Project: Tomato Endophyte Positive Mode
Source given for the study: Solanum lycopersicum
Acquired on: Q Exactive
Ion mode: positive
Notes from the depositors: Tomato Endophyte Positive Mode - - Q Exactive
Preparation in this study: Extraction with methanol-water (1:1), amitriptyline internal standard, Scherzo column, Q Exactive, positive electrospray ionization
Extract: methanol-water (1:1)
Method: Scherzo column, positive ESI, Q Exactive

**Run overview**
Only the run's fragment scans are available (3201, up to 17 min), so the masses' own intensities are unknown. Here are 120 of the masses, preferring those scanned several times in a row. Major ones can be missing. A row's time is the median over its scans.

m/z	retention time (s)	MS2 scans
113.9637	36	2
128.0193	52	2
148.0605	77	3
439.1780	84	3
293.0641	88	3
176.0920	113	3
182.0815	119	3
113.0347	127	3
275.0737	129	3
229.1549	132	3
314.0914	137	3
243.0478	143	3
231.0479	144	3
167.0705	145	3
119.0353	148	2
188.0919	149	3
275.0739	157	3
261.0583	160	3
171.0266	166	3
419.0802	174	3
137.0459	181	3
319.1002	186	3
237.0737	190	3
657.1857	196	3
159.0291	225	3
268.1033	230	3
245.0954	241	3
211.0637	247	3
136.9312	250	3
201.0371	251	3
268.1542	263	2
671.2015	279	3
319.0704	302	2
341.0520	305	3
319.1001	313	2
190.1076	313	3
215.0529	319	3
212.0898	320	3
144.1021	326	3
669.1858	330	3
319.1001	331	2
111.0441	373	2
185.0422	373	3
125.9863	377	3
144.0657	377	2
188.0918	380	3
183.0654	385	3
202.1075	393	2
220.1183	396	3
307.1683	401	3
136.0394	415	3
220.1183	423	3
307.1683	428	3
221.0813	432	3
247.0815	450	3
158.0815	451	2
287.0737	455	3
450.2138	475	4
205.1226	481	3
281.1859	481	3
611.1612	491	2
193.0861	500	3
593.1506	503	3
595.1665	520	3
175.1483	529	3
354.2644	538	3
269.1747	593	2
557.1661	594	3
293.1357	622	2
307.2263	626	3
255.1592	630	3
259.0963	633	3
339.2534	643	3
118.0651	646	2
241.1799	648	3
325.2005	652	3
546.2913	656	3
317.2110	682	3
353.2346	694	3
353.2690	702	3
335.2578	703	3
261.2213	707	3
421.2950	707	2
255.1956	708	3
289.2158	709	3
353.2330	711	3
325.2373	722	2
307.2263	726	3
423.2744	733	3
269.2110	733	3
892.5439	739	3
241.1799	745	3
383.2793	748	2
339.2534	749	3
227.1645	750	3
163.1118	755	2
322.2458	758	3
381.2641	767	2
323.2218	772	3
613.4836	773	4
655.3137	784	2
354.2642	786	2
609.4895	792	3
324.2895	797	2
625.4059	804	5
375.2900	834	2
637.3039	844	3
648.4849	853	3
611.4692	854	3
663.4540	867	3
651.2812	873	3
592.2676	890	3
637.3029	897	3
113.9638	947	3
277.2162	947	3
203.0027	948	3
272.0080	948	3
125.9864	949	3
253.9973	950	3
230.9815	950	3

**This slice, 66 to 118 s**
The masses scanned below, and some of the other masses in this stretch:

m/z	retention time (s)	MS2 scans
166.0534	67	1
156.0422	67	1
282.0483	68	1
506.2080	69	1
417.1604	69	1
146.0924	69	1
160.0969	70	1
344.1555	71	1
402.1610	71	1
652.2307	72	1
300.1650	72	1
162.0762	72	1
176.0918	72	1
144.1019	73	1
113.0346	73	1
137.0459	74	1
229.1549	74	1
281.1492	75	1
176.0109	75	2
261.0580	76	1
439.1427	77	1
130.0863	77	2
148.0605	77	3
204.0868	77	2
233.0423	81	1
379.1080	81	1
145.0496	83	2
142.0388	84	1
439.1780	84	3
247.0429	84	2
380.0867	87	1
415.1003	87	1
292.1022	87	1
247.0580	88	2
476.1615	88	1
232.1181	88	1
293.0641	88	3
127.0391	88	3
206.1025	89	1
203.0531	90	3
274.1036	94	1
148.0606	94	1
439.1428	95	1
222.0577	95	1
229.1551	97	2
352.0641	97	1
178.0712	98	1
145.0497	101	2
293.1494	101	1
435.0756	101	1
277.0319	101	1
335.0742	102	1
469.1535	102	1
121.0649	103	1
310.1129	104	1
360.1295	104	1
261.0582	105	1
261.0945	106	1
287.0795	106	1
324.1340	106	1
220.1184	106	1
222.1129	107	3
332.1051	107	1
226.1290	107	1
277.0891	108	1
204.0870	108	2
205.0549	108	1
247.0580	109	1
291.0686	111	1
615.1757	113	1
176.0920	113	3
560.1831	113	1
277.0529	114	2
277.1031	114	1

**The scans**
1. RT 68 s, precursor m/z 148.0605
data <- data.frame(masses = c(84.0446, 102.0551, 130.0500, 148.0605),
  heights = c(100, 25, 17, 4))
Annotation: Best structure, with high confidence: glutamic acid, NC(CCC(=O)O)C(=O)O (C5H9NO4, [M+H]+). Likely class: Carboxylic acids and derivatives.
Candidates for C5H9NO4 [M+H]+, with the chance of each: 0.94 glutamic acid, NC(CCC(=O)O)C(=O)O; 0.06 not listed
Peaks: 148.0605: C5H10NO4+ precursor; 130.0500: C5H8NO3+; 102.0551: C4H8NO2+; 84.0446: C4H6NO+

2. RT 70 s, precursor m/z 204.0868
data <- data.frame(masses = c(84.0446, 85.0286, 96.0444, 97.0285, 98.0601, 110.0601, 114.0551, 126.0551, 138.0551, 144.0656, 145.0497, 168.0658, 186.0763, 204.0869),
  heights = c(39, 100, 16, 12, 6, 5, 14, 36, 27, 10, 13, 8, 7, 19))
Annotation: Ion formula C8H14NO5+; adduct and structure open. Likely class: Organooxygen compounds.
Peaks: 204.0869: C8H14NO5+ precursor; 186.0763: C8H12NO4+; 168.0658: C8H10NO3+; 145.0497: C6H9O4+; 144.0656: C6H10NO3+; 138.0551: C7H8NO2+; 126.0551: C6H8NO2+; 114.0551: C5H8NO2+; 110.0601: C6H8NO+; 98.0601: C5H8NO+; 97.0285: C5H5O2+; 96.0444: C5H6NO+; 85.0286: C4H5O2+; 84.0446: C4H6NO+

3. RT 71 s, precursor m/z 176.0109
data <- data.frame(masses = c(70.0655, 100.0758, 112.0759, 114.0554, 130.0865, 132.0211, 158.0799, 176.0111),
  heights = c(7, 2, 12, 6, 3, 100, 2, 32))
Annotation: Tentative composition C7H7KNO2+. This ion alone may not settle the call.
Peaks: 176.0111: C7H7KNO2+ precursor; 132.0211: C6H7KN+

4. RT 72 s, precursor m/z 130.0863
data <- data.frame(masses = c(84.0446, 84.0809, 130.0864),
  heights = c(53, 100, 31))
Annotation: Ion formula C6H12NO2+; adduct and structure open. Likely class: Carboxylic acids and derivatives. May be an in-source fragment.
Peaks: 130.0864: C6H12NO2+ precursor; 84.0809: C5H10N+; 84.0446: C4H6NO+

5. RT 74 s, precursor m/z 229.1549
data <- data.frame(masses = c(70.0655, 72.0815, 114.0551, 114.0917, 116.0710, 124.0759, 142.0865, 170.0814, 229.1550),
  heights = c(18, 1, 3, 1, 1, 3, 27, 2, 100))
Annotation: Tentatively Tmap, CC(C(=O)N1CCCC1C(=O)[O-])[N+](C)(C)C (C11H21N2O3, [M]+). Likely class: Carboxylic acids and derivatives.
Candidates for C11H20N2O3 [M]+, with the chance of each: 0.69 Tmap, CC(C(=O)N1CCCC1C(=O)[O-])[N+](C)(C)C; 0.31 not listed
Peaks: 229.1550: C11H21N2O3+ precursor; 170.0814: C8H12NO3+; 142.0865: C7H12NO2+; 124.0759: C7H10NO+; 114.0917: C6H12NO+; 114.0551: C5H8NO2+; 70.0655: C4H8N+

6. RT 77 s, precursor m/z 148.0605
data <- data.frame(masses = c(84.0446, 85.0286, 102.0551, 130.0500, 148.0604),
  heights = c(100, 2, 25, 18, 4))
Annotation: Best structure, with high confidence: glutamic acid, NC(CCC(=O)O)C(=O)O (C5H9NO4, [M+H]+). Likely class: Carboxylic acids and derivatives.
Candidates for C5H9NO4 [M+H]+, with the chance of each: 0.94 glutamic acid, NC(CCC(=O)O)C(=O)O; 0.06 not listed
Peaks: 148.0604: C5H10NO4+ precursor; 130.0500: C5H8NO3+; 102.0551: C4H8NO2+; 84.0446: C4H6NO+

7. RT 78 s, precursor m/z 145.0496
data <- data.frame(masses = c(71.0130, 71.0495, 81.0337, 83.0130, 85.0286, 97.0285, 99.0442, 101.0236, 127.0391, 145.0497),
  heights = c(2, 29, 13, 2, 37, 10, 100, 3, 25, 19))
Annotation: Ion formula C6H9O4+; adduct and structure open.
Peaks: 145.0497: C6H9O4+ precursor; 127.0391: C6H7O3+; 99.0442: C5H7O2+; 97.0285: C5H5O2+; 85.0286: C4H5O2+; 81.0337: C5H5O+; 71.0495: C4H7O+

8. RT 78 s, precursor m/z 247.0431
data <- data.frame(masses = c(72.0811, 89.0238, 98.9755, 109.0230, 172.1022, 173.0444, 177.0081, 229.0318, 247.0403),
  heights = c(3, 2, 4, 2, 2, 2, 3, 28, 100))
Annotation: Mass differences fit H2O to 229.0318. Small ions: 89.0238 C3H5O3+. No formula scored well. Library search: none.

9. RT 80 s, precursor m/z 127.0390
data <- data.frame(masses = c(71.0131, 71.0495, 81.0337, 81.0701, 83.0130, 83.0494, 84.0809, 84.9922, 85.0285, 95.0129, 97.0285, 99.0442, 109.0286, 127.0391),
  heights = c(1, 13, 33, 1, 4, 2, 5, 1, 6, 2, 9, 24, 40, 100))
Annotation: Mass differences fit H2O to 109.0286, CO to 99.0442, CH2O to 97.0285, CH2O2 to 81.0337. Small ions: 109.0286 C6H5O2+, 99.0442 C5H7O2+, 97.0285 C5H5O2+, 95.0129 C5H3O2+, 85.0285 C4H5O2+, 83.0130 C4H3O2+, 81.0337 C5H5O+, 71.0495 C4H7O+. No formula scored well. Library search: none.

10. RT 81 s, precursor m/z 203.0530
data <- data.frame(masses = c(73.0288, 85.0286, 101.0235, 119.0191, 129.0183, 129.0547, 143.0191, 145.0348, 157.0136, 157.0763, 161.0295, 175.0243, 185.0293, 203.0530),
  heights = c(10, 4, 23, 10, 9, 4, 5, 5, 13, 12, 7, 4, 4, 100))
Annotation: Small ions: 157.0763 C10H9N2+, 157.0136 C6H5O5+, 73.0288 C3H5O2+. No formula scored well. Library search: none.

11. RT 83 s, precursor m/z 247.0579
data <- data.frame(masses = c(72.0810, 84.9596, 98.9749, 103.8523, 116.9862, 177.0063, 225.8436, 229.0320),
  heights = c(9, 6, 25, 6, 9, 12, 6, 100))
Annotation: Tentative composition C11H12NaO5+. This ion alone may not settle the call.

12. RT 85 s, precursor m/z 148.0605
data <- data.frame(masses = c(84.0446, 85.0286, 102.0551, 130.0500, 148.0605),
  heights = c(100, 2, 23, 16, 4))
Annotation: Best structure, with high confidence: glutamic acid, NC(CCC(=O)O)C(=O)O (C5H9NO4, [M+H]+). Likely class: Carboxylic acids and derivatives.
Candidates for C5H9NO4 [M+H]+, with the chance of each: 0.94 glutamic acid, NC(CCC(=O)O)C(=O)O; 0.06 not listed
Peaks: 148.0605: C5H10NO4+ precursor; 130.0500: C5H8NO3+; 102.0551: C4H8NO2+; 84.0446: C4H6NO+

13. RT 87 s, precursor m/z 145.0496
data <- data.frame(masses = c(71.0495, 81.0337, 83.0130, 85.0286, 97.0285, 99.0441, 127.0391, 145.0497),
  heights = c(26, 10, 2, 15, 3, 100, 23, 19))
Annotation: Ion formula C6H9O4+; adduct and structure open.
Peaks: 145.0497: C6H9O4+ precursor; 127.0391: C6H7O3+; 99.0441: C5H7O2+; 85.0286: C4H5O2+; 81.0337: C5H5O+; 71.0495: C4H7O+

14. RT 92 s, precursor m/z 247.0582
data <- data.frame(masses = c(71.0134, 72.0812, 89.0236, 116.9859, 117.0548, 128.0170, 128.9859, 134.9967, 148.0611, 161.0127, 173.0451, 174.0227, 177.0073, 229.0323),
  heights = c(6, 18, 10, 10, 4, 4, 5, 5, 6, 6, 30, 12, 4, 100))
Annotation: Small ions: 89.0236 C3H5O3+, 72.0812 C4H10N+, 71.0134 C3H3O2+. No formula scored well. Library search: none.

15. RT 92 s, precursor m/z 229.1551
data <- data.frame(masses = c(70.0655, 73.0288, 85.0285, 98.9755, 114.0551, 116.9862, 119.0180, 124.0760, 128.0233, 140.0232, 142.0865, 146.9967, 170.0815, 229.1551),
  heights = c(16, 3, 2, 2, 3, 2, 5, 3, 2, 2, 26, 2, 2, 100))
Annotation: Ion formula C11H21N2O3+; adduct and structure open.
Candidates, with the chance of each: 0.27 Tmap, CC(C(=O)N1CCCC1C(=O)[O-])[N+](C)(C)C as [M]+; 0.05 C[N+](C)(C)CCC(=O)N1CCCC1C(=O)O as [M]+ (in silico); 0.68 not listed
Peaks: 229.1551: C11H21N2O3+ precursor; 170.0815: C8H12NO3+; 142.0865: C7H12NO2+; 124.0760: C7H10NO+; 114.0551: C5H8NO2+; 85.0285: C4H5O2+; 73.0288: C3H5O2+; 70.0655: C4H8N+

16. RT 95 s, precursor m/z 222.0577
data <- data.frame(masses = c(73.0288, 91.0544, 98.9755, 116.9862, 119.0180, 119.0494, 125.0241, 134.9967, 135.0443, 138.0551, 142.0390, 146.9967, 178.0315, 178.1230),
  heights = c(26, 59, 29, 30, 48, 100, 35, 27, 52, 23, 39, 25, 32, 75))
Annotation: Small ions: 138.0551 C7H8NO2+, 91.0544 C7H7+. No formula scored well. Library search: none.

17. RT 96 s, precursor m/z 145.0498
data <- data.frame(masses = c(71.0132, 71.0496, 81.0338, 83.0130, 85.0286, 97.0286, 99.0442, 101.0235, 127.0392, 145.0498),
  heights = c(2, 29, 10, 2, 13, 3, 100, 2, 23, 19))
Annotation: Ion formula C6H9O4+; adduct and structure open.
Peaks: 145.0498: C6H9O4+ precursor; 127.0392: C6H7O3+; 99.0442: C5H7O2+; 85.0286: C4H5O2+; 81.0338: C5H5O+; 71.0496: C4H7O+

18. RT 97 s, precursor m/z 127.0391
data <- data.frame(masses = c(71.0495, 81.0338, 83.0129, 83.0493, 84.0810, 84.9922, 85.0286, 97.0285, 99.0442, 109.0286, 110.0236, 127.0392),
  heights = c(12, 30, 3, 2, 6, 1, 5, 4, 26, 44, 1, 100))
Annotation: Mass differences fit H2O to 109.0286, CO to 99.0442, C2H2O to 85.0286, CH2O2 to 81.0338. Small ions: 109.0286 C6H5O2+, 99.0442 C5H7O2+, 97.0285 C5H5O2+, 85.0286 C4H5O2+, 83.0129 C4H3O2+, 81.0338 C5H5O+, 71.0495 C4H7O+. No formula scored well. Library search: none.

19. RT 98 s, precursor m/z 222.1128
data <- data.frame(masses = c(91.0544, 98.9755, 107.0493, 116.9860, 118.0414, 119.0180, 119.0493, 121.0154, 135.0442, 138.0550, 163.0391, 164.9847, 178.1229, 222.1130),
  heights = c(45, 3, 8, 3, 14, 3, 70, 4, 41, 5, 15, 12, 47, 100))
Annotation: Ion formula C12H16NO3+; adduct and structure open.
Peaks: 222.1130: C12H16NO3+ precursor; 178.1229: C11H16NO+; 163.0391: C9H7O3+; 138.0550: C7H8NO2+; 135.0442: C8H7O2+; 119.0493: C8H7O+; 118.0414: C8H6O+•; 107.0493: C7H7O+; 91.0544: C7H7+

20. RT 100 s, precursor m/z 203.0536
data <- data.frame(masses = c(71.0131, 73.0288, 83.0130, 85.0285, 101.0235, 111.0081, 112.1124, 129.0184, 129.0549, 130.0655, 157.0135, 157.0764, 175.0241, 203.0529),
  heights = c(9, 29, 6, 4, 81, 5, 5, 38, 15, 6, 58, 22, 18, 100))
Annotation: Tentative composition C6H12NaO6+. A better scan would help confirm this.
Peaks: 203.0529: C6H12NaO6+ precursor; 129.0549: C6H9O3+; 129.0184: C5H5O4+; 111.0081: C5H3O3+; 101.0235: C4H5O3+; 85.0285: C4H5O2+; 83.0130: C4H3O2+; 73.0288: C3H5O2+; 71.0131: C3H3O2+

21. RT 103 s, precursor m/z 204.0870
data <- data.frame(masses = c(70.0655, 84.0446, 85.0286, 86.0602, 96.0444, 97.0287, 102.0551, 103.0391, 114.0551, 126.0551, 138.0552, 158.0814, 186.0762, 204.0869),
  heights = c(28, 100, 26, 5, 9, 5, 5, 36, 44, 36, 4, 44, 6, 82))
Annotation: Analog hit: Glucosamine | NC1C(O)OC(CO)C(O)C1O | [M+H-H2O]+ | delta +42.0106 | +C2H2O. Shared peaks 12, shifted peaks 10. Ion formula C8H14NO5+. The link is tentative.
Peaks: 204.0869: C8H14NO5+ precursor; 186.0762: C8H12NO4+; 158.0814: C7H12NO3+; 138.0552: C7H8NO2+; 126.0551: C6H8NO2+; 114.0551: C5H8NO2+; 103.0391: C4H7O3+; 102.0551: C4H8NO2+; 97.0287: C5H5O2+; 96.0444: C5H6NO+; 86.0602: C4H8NO+; 85.0286: C4H5O2+; 84.0446: C4H6NO+; 70.0655: C4H8N+

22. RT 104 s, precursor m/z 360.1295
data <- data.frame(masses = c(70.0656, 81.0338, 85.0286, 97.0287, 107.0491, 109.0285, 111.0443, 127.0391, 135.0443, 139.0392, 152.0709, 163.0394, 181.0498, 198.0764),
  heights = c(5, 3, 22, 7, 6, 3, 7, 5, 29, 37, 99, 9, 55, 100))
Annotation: Tentatively O=C(O)C(Cc1ccc(O)c(O)c1)NC1OC(CO)C(O)C(O)C1O (C15H21NO9, [M+H]+). Likely class: Carboxylic acids and derivatives.
Candidates for C15H21NO9 [M+H]+, with the chance of each: 0.53 O=C(O)C(Cc1ccc(O)c(O)c1)NC1OC(CO)C(O)C(O)C1O; 0.10 DOPA 3'-glucoside, NC(Cc1ccc(O)c(OC2OC(CO)C(O)C(O)C2O)c1)C(=O)O; 0.37 not listed
Peaks: 198.0764: C9H12NO4+; 181.0498: C9H9O4+; 163.0394: C9H7O3+; 152.0709: C8H10NO2+; 139.0392: C7H7O3+; 135.0443: C8H7O2+; 127.0391: C6H7O3+; 111.0443: C6H7O2+; 107.0491: C7H7O+; 97.0287: C5H5O2+; 85.0286: C4H5O2+; 70.0656: C4H8N+

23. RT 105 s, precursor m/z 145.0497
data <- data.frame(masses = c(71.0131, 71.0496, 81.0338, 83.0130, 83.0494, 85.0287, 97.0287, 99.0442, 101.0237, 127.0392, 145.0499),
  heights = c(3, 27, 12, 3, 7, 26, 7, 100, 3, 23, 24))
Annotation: Ion formula C6H9O4+; adduct and structure open.
Peaks: 145.0499: C6H9O4+ precursor; 127.0392: C6H7O3+; 99.0442: C5H7O2+; 97.0287: C5H5O2+; 85.0287: C4H5O2+; 83.0494: C5H7O+; 81.0338: C5H5O+; 71.0496: C4H7O+

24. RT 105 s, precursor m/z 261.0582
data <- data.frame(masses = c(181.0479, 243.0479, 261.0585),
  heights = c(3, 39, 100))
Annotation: Ion C8H14NaO8+, likely [M+Na]+ of C8H14O8; structure open. A better scan would help confirm this.
Peaks: 261.0585: C8H14NaO8+ precursor; 243.0479: C8H12NaO7+; 181.0479: C7H10NaO4+

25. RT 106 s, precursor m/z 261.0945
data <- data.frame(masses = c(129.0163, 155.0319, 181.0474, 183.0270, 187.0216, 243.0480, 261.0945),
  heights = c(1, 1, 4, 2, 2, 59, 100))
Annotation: Tentative composition C9H18NaO7+. This ion alone may not settle the call.

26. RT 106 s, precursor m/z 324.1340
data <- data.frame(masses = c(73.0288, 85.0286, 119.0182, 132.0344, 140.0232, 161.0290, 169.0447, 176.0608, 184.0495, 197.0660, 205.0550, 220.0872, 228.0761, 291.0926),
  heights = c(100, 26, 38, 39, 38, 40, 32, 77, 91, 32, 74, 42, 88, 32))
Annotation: Small ions: 85.0286 C4H5O2+, 73.0288 C3H5O2+. No formula scored well. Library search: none.

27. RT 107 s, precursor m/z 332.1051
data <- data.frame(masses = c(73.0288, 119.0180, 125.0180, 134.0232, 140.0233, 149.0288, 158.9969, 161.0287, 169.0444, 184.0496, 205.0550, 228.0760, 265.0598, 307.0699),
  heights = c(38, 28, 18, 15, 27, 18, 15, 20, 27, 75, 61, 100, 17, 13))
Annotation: Small ions: 73.0288 C3H5O2+. No formula scored well. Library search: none.

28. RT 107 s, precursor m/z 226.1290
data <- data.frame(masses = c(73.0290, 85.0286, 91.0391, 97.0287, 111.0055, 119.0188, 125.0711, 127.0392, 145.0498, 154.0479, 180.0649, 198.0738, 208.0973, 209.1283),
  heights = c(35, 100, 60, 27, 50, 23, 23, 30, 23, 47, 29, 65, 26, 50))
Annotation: Tentative composition C8H20NO6+.
Peaks: 145.0498: C6H9O4+; 127.0392: C6H7O3+; 97.0287: C5H5O2+; 91.0391: C3H7O3+; 85.0286: C4H5O2+; 73.0290: C3H5O2+

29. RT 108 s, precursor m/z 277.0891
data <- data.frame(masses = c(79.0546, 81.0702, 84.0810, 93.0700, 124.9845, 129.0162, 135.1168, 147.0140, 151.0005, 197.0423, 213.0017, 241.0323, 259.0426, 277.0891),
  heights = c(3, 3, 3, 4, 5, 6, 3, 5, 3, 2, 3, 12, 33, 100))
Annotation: Small ions: 135.1168 C10H15+, 93.0700 C7H9+, 84.0810 C5H10N+, 81.0702 C6H9+, 79.0546 C6H7+. No formula scored well. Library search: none.

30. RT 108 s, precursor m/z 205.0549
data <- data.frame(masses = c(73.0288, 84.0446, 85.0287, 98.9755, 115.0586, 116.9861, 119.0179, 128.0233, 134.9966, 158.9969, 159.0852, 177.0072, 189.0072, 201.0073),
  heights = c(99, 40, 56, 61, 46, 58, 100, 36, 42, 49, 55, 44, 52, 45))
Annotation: Small ions: 85.0287 C4H5O2+, 73.0288 C3H5O2+. No formula scored well. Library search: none.

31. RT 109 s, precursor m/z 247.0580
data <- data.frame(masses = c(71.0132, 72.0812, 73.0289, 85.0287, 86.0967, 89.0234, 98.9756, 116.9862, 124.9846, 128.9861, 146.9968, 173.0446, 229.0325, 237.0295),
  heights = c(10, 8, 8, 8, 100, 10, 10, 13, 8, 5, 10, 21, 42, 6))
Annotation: Small ions: 89.0234 C3H5O3+, 86.0967 C5H12N+, 85.0287 C4H5O2+, 73.0289 C3H5O2+, 72.0812 C4H10N+, 71.0132 C3H3O2+. No formula scored well. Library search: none.

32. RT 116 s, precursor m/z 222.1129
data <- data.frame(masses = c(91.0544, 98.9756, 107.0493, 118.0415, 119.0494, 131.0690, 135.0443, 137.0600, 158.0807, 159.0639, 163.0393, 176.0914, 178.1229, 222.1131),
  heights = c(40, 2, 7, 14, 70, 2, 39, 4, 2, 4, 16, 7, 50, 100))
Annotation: Ion formula C12H16NO3+; adduct and structure open.
Peaks: 222.1131: C12H16NO3+ precursor; 178.1229: C11H16NO+; 163.0393: C9H7O3+; 137.0600: C8H9O2+; 135.0443: C8H7O2+; 119.0494: C8H7O+; 118.0415: C8H6O+•; 107.0493: C7H7O+; 91.0544: C7H7+

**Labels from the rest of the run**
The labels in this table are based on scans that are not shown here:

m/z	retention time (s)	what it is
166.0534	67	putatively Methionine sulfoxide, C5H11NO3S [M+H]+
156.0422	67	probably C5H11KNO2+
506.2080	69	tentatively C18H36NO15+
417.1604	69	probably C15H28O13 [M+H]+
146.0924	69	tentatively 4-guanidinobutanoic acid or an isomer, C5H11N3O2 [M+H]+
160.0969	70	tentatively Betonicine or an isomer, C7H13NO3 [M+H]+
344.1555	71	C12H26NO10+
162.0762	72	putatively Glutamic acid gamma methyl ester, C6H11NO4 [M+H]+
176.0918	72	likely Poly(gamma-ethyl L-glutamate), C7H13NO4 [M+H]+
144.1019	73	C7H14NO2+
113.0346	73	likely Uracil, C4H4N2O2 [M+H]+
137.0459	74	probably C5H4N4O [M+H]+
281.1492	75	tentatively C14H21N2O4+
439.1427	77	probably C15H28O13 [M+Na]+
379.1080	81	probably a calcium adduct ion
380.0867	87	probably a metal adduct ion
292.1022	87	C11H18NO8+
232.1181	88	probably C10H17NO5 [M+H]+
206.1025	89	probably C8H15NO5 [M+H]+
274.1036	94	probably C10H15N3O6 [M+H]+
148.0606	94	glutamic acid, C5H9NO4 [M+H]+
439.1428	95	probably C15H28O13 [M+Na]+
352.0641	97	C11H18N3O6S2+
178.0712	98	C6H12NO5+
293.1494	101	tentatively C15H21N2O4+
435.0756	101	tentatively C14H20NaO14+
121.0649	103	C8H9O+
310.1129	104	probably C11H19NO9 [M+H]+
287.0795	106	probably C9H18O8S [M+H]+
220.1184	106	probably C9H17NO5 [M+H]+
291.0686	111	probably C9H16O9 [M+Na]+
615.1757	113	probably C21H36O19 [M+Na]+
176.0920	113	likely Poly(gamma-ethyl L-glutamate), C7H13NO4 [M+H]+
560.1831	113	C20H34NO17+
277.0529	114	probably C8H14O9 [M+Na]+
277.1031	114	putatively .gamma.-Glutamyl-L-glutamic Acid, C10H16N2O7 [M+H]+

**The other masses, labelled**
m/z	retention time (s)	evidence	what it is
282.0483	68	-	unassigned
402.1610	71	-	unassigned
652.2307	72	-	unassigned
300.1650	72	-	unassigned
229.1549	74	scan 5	tentatively Tmap, C11H21N2O3 [M]+
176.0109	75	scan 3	tentatively C7H7KNO2+
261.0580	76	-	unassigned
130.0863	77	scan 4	C6H12NO2+
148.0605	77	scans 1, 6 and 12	glutamic acid, C5H9NO4 [M+H]+
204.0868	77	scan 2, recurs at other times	C8H14NO5+ (perhaps background, or a peak's tail)
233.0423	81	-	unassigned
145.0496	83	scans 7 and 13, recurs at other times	C6H9O4+ (perhaps background, or a peak's tail)
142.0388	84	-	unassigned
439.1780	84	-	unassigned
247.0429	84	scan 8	unassigned
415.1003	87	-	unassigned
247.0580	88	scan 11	tentatively C11H12NaO5+
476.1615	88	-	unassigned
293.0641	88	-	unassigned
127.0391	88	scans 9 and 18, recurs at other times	unassigned (perhaps background, or a peak's tail)
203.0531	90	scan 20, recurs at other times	tentatively C6H12NaO6+ (perhaps background, or a peak's tail)
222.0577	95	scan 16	unassigned
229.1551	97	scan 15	C11H21N2O3+
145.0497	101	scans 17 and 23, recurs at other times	C6H9O4+ (perhaps background, or a peak's tail)
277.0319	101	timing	probably [M+K]+ of the molecule that gives 261.0582 (C8H14O8)
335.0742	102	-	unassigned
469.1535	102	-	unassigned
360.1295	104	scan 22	tentatively O=C(O)C(Cc1ccc(O)c(O)c1)NC1OC(CO)C(O)C(O)C1O, C15H21NO9 [M+H]+
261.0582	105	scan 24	probably C8H14O8 [M+Na]+
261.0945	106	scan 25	tentatively C9H18NaO7+
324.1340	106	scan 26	unassigned
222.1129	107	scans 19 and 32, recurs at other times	C12H16NO3+ (perhaps background, or a peak's tail)
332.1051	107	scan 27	unassigned
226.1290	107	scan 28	tentatively C8H20NO6+
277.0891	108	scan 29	unassigned
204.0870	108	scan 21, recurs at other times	C8H14NO5+ (perhaps background, or a peak's tail)
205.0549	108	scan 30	unassigned
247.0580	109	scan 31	unassigned

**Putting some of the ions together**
- At 105 s, 2 masses probably come from one molecule, C8H14O8: 261.0582 [M+Na]+ and 277.0319 [M+K]+.